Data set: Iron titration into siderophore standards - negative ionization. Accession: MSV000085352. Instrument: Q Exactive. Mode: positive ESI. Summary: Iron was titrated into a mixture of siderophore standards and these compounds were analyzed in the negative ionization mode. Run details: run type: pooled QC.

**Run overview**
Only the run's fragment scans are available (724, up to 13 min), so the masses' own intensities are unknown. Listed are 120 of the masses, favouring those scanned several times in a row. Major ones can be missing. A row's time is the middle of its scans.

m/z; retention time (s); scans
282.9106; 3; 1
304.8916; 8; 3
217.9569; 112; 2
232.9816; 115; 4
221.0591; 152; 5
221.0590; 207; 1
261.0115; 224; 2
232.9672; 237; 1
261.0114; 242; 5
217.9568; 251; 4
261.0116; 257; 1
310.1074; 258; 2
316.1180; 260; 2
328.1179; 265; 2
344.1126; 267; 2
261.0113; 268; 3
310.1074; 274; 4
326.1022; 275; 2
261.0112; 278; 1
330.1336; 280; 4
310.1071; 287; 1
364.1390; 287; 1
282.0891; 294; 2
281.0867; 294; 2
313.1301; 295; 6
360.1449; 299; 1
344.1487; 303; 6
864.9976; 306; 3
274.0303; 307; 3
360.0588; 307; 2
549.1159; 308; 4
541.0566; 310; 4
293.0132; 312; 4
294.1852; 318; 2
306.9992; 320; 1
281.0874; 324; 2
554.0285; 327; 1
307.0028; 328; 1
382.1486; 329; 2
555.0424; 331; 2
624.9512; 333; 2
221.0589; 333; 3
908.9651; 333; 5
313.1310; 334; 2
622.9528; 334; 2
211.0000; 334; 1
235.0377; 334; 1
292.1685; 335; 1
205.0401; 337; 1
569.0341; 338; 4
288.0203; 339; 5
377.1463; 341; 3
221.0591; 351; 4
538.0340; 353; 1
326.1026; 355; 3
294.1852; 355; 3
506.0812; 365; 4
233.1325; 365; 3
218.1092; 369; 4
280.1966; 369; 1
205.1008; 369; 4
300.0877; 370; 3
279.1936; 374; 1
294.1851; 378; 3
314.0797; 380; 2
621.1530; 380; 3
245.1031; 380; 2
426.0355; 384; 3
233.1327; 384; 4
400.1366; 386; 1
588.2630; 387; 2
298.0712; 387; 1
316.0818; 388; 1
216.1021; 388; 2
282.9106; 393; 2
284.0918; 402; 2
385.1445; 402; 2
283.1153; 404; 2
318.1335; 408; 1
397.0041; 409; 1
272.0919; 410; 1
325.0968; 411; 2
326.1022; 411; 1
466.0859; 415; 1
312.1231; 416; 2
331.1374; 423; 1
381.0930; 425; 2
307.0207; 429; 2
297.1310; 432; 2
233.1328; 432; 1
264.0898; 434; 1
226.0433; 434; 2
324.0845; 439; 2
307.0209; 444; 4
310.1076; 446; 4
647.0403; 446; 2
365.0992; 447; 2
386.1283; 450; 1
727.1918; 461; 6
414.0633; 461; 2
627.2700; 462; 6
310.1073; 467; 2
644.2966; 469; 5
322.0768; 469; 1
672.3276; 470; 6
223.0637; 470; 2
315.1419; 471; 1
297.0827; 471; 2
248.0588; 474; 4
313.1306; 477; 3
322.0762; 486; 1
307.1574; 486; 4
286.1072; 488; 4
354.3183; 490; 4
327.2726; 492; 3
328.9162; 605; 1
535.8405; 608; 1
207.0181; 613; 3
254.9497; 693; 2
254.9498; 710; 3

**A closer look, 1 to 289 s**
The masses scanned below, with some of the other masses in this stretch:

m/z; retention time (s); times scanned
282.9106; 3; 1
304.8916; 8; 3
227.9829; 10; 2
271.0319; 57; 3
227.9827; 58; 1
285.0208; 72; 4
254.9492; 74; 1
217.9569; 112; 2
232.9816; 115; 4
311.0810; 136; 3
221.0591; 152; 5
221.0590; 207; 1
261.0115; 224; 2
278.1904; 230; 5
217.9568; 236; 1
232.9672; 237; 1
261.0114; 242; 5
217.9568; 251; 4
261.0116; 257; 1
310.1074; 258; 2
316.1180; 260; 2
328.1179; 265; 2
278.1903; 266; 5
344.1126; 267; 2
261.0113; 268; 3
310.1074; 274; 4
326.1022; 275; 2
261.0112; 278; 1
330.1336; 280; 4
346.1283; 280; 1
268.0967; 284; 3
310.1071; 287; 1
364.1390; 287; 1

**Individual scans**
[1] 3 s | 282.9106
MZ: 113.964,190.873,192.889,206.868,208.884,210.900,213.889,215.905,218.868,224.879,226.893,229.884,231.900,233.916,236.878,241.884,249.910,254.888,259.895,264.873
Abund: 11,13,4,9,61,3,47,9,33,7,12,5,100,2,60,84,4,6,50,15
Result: Reads as inorganic or metal-containing ion.

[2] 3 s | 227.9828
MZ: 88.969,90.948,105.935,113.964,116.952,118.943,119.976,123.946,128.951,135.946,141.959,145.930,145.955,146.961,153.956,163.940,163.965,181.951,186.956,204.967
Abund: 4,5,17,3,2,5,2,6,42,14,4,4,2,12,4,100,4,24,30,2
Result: Reads as inorganic or metal-containing ion.

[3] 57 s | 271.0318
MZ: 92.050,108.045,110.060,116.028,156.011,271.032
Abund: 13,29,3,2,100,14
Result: [M+H]+, C9H10N4O2S2, Cc1nnc(NS(=O)(=O)c2ccc(N)cc2)s1, sulfamethizole [level 2] Isomers are not excluded. Class: Benzenoids / Benzene and substituted derivatives.
Annotated peaks: m/z 92.050 C6H6N+ (piece *c1ccc(N)cc1); m/z 108.045 C6H6NO+; m/z 110.060 C6H8NO+; m/z 116.028 C3H6N3S+; m/z 156.011 C6H6NO2S+ (piece *S(=O)(=O)c1ccc(N)cc1); m/z 271.032 C9H11N4O2S2+ precursor

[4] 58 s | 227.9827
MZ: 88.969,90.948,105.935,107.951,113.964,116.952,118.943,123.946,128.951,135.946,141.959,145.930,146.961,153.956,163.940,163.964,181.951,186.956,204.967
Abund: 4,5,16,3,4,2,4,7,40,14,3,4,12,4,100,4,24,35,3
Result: Reads as inorganic or metal-containing ion.

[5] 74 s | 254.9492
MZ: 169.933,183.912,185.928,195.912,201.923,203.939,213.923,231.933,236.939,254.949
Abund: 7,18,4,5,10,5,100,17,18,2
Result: Reads as inorganic or metal-containing ion.

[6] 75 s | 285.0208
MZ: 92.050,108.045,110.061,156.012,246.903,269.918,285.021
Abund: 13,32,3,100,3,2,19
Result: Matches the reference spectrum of Sulfachloropyridazine. Formula C10H9ClN4O2S, ion [M+H]+, structure Nc1ccc(S(=O)(=O)Nc2ccc(Cl)nn2)cc1. Stereochemistry is not determined. Compound class: Benzenoids / Benzene and substituted derivatives.
Annotated peaks: m/z 92.050 C6H6N+ (piece *c1ccc(N)cc1); m/z 108.045 C6H6NO+; m/z 110.061 C6H8NO+; m/z 156.012 C6H6NO2S+ (piece *S(=O)(=O)c1ccc(N)cc1); m/z 285.021 C10H10ClN4O2S+ precursor

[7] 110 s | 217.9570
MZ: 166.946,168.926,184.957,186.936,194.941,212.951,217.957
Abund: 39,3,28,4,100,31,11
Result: Reads as inorganic or metal-containing ion.

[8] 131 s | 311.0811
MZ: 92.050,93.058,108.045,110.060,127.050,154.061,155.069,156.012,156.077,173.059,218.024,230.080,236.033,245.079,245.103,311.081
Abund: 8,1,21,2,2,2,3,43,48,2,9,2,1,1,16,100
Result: Neutral formula C12H14N4O4S ([M+H]+); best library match Sulfadimethoxine, SMILES n1c(OC)cc(NS(=O)(=O)c2ccc(N)cc2)nc1OC. Stereochemistry is not determined. (Benzenoids / Benzene and substituted derivatives).
Annotated peaks: m/z 92.050 C6H6N+ (piece *c1ccc(N)cc1); m/z 108.045 C6H6NO+; m/z 110.060 C6H8NO+; m/z 127.050 C5H7N2O2+; m/z 154.061 C6H8N3O2+ (piece *Nc1cc(OC)nc(OC)n1); m/z 156.012 C6H6NO2S+ (piece *S(=O)(=O)c1ccc(N)cc1); m/z 156.077 C6H10N3O2+ (piece *Nc1cc(OC)nc(OC)n1); m/z 218.024 C6H8N3O4S+ (piece *S(=O)(=O)Nc1cc(OC)nc(OC)n1); m/z 245.103 C12H13N4O2+; m/z 311.081 C12H15N4O4S+ precursor

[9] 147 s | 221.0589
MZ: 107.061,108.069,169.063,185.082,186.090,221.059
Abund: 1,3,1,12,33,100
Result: Likely formula C10H9ClN4 ([M+H]+, ion C10H10ClN4+).
Annotated peaks: m/z 185.082 C10H9N4+; m/z 186.090 C10H10N4+•; m/z 221.059 C10H10ClN4+ precursor
Candidates for C10H9ClN4 [M+H]+, with the chance of each: 0.15 4-N-(6-chloropyridazin-3-yl)benzene-1,4-diamine, Nc1ccc(Nc2ccc(Cl)nn2)cc1; 0.04 4-N-(5-chloropyrimidin-2-yl)benzene-1,4-diamine, Nc1ccc(Nc2ncc(Cl)cn2)cc1; 0.03 Nc1ccc(Nc2nccc(Cl)n2)cc1 (in silico); 0.78 not listed

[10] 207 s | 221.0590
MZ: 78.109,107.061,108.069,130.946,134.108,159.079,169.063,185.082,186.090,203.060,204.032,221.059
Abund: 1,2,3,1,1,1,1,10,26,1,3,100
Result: Likely formula C10H9ClN4 ([M+H]+, ion C10H10ClN4+).
Annotated peaks: m/z 107.061 C6H7N2+; m/z 108.069 C6H8N2+•; m/z 185.082 C10H9N4+; m/z 186.090 C10H10N4+•; m/z 204.032 C10H7ClN3+; m/z 221.059 C10H10ClN4+ precursor
Candidates for C10H9ClN4 [M+H]+, with the chance of each: 0.15 4-N-(6-chloropyridazin-3-yl)benzene-1,4-diamine, Nc1ccc(Nc2ccc(Cl)nn2)cc1; 0.04 4-N-(5-chloropyrimidin-2-yl)benzene-1,4-diamine, Nc1ccc(Nc2ncc(Cl)cn2)cc1; 0.03 Nc1ccc(Nc2nccc(Cl)n2)cc1 (in silico); 0.78 not listed

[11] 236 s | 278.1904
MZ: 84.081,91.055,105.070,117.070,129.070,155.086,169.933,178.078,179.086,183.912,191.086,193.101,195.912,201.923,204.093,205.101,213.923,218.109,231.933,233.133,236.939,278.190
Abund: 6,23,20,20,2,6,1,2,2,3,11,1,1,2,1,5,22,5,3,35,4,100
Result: Ion formula C20H24N+; adduct and structure open. Class: Dibenzocycloheptenes.
Annotated peaks: m/z 84.081 C5H10N+; m/z 91.055 C7H7+; m/z 105.070 C8H9+; m/z 117.070 C9H9+; m/z 129.070 C10H9+; m/z 155.086 C12H11+; m/z 179.086 C14H11+; m/z 191.086 C15H11+; m/z 205.101 C16H13+; m/z 218.109 C17H14+•; m/z 233.133 C18H17+; m/z 278.190 C20H24N+ precursor

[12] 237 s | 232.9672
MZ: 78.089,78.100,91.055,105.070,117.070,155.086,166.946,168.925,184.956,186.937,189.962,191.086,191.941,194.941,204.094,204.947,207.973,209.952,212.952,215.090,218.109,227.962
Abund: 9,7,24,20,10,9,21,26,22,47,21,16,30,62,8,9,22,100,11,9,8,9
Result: Reads as inorganic or metal-containing ion.

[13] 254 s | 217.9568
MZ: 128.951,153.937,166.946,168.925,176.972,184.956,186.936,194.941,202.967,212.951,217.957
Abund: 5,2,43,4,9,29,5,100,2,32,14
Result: Reads as inorganic or metal-containing ion.

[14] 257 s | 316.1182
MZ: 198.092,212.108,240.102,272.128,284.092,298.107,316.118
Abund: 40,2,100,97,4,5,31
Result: Best ion formula, uncertain: C17H18NO5+.
Annotated peaks: m/z 198.092 C13H12NO+; m/z 240.102 C15H14NO2+; m/z 272.128 C16H18NO3+; m/z 316.118 C17H18NO5+ precursor

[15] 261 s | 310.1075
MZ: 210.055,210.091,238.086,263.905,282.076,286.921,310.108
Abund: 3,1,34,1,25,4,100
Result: Ion formula C18H16NO4+; adduct and structure open.
Annotated peaks: m/z 210.055 C13H8NO2+; m/z 238.086 C15H12NO2+; m/z 282.076 C16H12NO4+; m/z 310.108 C18H16NO4+ precursor

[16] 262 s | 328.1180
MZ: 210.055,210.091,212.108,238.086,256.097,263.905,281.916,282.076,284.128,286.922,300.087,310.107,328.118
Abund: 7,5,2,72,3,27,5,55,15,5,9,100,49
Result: Likely formula C18H17NO5 ([M+H]+, ion C18H18NO5+).
Annotated peaks: m/z 210.055 C13H8NO2+; m/z 210.091 C14H12NO+; m/z 238.086 C15H12NO2+; m/z 282.076 C16H12NO4+; m/z 284.128 C17H18NO3+; m/z 300.087 C16H14NO5+; m/z 310.107 C18H16NO4+; m/z 328.118 C18H18NO5+ precursor

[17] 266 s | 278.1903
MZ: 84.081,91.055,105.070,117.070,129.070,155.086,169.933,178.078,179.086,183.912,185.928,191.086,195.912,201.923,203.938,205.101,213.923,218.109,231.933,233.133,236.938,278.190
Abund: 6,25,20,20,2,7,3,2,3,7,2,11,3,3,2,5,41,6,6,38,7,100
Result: Ion formula C20H24N+; adduct and structure open. Class: Dibenzocycloheptenes.
Annotated peaks: m/z 84.081 C5H10N+; m/z 91.055 C7H7+; m/z 105.070 C8H9+; m/z 117.070 C9H9+; m/z 129.070 C10H9+; m/z 155.086 C12H11+; m/z 179.086 C14H11+; m/z 191.086 C15H11+; m/z 205.101 C16H13+; m/z 218.109 C17H14+•; m/z 233.133 C18H17+; m/z 278.190 C20H24N+ precursor

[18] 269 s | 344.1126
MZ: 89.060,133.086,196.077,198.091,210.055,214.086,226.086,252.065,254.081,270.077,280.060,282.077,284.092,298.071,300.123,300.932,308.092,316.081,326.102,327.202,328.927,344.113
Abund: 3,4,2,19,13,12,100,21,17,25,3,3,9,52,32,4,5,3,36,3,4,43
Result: Likely formula C18H17NO6 ([M+H]+, ion C18H18NO6+).
Annotated peaks: m/z 198.091 C13H12NO+; m/z 210.055 C13H8NO2+; m/z 214.086 C13H12NO2+; m/z 226.086 C14H12NO2+; m/z 252.065 C15H10NO3+; m/z 254.081 C15H12NO3+; m/z 270.077 C15H12NO4+; m/z 284.092 C16H14NO4+; m/z 298.071 C16H12NO5+; m/z 300.123 C17H18NO4+; m/z 308.092 C18H14NO4+; m/z 326.102 C18H16NO5+; m/z 344.113 C18H18NO6+ precursor

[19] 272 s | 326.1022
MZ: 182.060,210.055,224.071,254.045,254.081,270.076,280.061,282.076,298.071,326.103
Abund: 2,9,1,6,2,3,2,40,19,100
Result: Ion formula C18H16NO5+; adduct and structure open.
Annotated peaks: m/z 182.060 C12H8NO+; m/z 210.055 C13H8NO2+; m/z 254.045 C14H8NO4+; m/z 254.081 C15H12NO3+; m/z 270.076 C15H12NO4+; m/z 280.061 C16H10NO4+; m/z 282.076 C16H12NO4+; m/z 298.071 C16H12NO5+; m/z 326.103 C18H16NO5+ precursor

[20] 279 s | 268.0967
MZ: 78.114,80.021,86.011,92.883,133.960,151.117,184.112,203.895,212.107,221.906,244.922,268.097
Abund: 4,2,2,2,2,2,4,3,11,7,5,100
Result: Best ion formula, uncertain: C16H14NO3+. A better scan would help confirm this.

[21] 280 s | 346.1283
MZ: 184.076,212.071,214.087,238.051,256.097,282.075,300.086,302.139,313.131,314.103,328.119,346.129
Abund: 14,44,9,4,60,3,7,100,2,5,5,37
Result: Best ion formula, uncertain: C18H20NO6+.
Annotated peaks: m/z 184.076 C12H10NO+; m/z 212.071 C13H10NO2+; m/z 214.087 C13H12NO2+; m/z 256.097 C15H14NO3+; m/z 302.139 C17H20NO4+; m/z 314.103 C17H16NO5+; m/z 328.119 C18H18NO5+; m/z 346.129 C18H20NO6+ precursor

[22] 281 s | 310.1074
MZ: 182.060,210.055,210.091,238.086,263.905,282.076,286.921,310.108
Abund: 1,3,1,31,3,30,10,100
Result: Ion formula C18H16NO4+; adduct and structure open.
Annotated peaks: m/z 210.055 C13H8NO2+; m/z 238.086 C15H12NO2+; m/z 282.076 C16H12NO4+; m/z 310.108 C18H16NO4+ precursor
Candidates for C18H15NO4 [M+H]+, with the chance of each: 0.05 ethyl 4-(1,3-dioxo-4H-isoquinolin-2-yl)benzoate, CCOC(=O)c1ccc(N2C(=O)Cc3ccccc3C2=O)cc1; 0.03 ethyl 2-(4-hydroxyphenyl)-4-oxoquinoline-1-carboxylate, CCOC(=O)n1c(-c2ccc(O)cc2)cc(=O)c2ccccc21; 0.03 ethyl N-(2-oxo-3-phenylchromen-7-yl)carbamate, CCOC(=O)Nc1ccc2cc(-c3ccccc3)c(=O)oc2c1; 0.89 not listed

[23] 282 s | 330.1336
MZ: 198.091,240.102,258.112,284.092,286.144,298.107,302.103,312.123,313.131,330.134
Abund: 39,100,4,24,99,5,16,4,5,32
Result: Likely formula C18H19NO5 ([M+H]+, ion C18H20NO5+).
Annotated peaks: m/z 198.091 C13H12NO+; m/z 240.102 C15H14NO2+; m/z 284.092 C16H14NO4+; m/z 286.144 C17H20NO3+; m/z 298.107 C17H16NO4+; m/z 302.103 C16H16NO5+; m/z 330.134 C18H20NO5+ precursor

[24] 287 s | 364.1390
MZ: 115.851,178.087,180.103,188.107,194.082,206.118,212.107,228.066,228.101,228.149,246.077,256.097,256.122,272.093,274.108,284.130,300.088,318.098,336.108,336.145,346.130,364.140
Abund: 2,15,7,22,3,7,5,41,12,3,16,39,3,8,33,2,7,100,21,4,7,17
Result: Likely formula C18H21NO7 ([M+H]+, ion C18H22NO7+).
Annotated peaks: m/z 178.087 C10H12NO2+; m/z 180.103 C10H14NO2+; m/z 188.107 C12H14NO+; m/z 206.118 C12H16NO2+; m/z 212.107 C14H14NO+; m/z 228.066 C13H10NO3+; m/z 246.077 C13H12NO4+; m/z 256.097 C15H14NO3+; m/z 272.093 C15H14NO4+; m/z 274.108 C15H16NO4+; m/z 300.088 C16H14NO5+; m/z 318.098 C16H16NO6+; m/z 336.108 C16H18NO7+; m/z 346.130 C18H20NO6+; m/z 364.140 C18H22NO7+ precursor

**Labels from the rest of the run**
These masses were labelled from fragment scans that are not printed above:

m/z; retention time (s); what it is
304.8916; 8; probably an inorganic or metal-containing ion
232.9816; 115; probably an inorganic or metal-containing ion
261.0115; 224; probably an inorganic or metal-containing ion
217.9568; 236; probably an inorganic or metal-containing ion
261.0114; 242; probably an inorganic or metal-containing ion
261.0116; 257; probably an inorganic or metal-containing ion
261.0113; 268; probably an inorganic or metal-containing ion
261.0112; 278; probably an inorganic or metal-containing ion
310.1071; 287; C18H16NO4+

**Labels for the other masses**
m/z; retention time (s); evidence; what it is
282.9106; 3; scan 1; probably an inorganic or metal-containing ion
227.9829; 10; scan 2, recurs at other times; probably an inorganic or metal-containing ion (perhaps background, or a peak's tail)
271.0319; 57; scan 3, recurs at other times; putatively sulfamethizole, C9H10N4O2S2 [M+H]+, often an added standard (perhaps background, or a peak's tail)
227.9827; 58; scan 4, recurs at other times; probably an inorganic or metal-containing ion (perhaps background, or a peak's tail)
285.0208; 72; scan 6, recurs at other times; putatively Sulfachloropyridazine, C10H9ClN4O2S [M+H]+, often an added standard (perhaps background, or a peak's tail)
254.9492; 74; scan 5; probably an inorganic or metal-containing ion
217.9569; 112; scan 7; probably an inorganic or metal-containing ion
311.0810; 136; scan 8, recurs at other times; putatively Sulfadimethoxine, C12H14N4O4S [M+H]+, often an added standard (perhaps background, or a peak's tail)
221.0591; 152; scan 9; probably C10H9ClN4 [M+H]+
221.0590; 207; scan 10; probably C10H9ClN4 [M+H]+
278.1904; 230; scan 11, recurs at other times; C20H24N+ (perhaps background, or a peak's tail)
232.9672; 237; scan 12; probably an inorganic or metal-containing ion
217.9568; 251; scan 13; probably an inorganic or metal-containing ion
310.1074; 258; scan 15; C18H16NO4+
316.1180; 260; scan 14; tentatively C17H18NO5+
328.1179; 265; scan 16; probably C18H17NO5 [M+H]+
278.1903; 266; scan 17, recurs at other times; C20H24N+ (perhaps background, or a peak's tail)
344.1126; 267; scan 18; probably C18H17NO6 [M+H]+
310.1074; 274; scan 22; C18H16NO4+
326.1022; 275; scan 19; C18H16NO5+
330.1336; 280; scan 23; probably C18H19NO5 [M+H]+
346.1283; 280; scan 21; tentatively C18H20NO6+
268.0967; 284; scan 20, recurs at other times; tentatively C16H14NO3+ (perhaps background, or a peak's tail)
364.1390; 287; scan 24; probably C18H21NO7 [M+H]+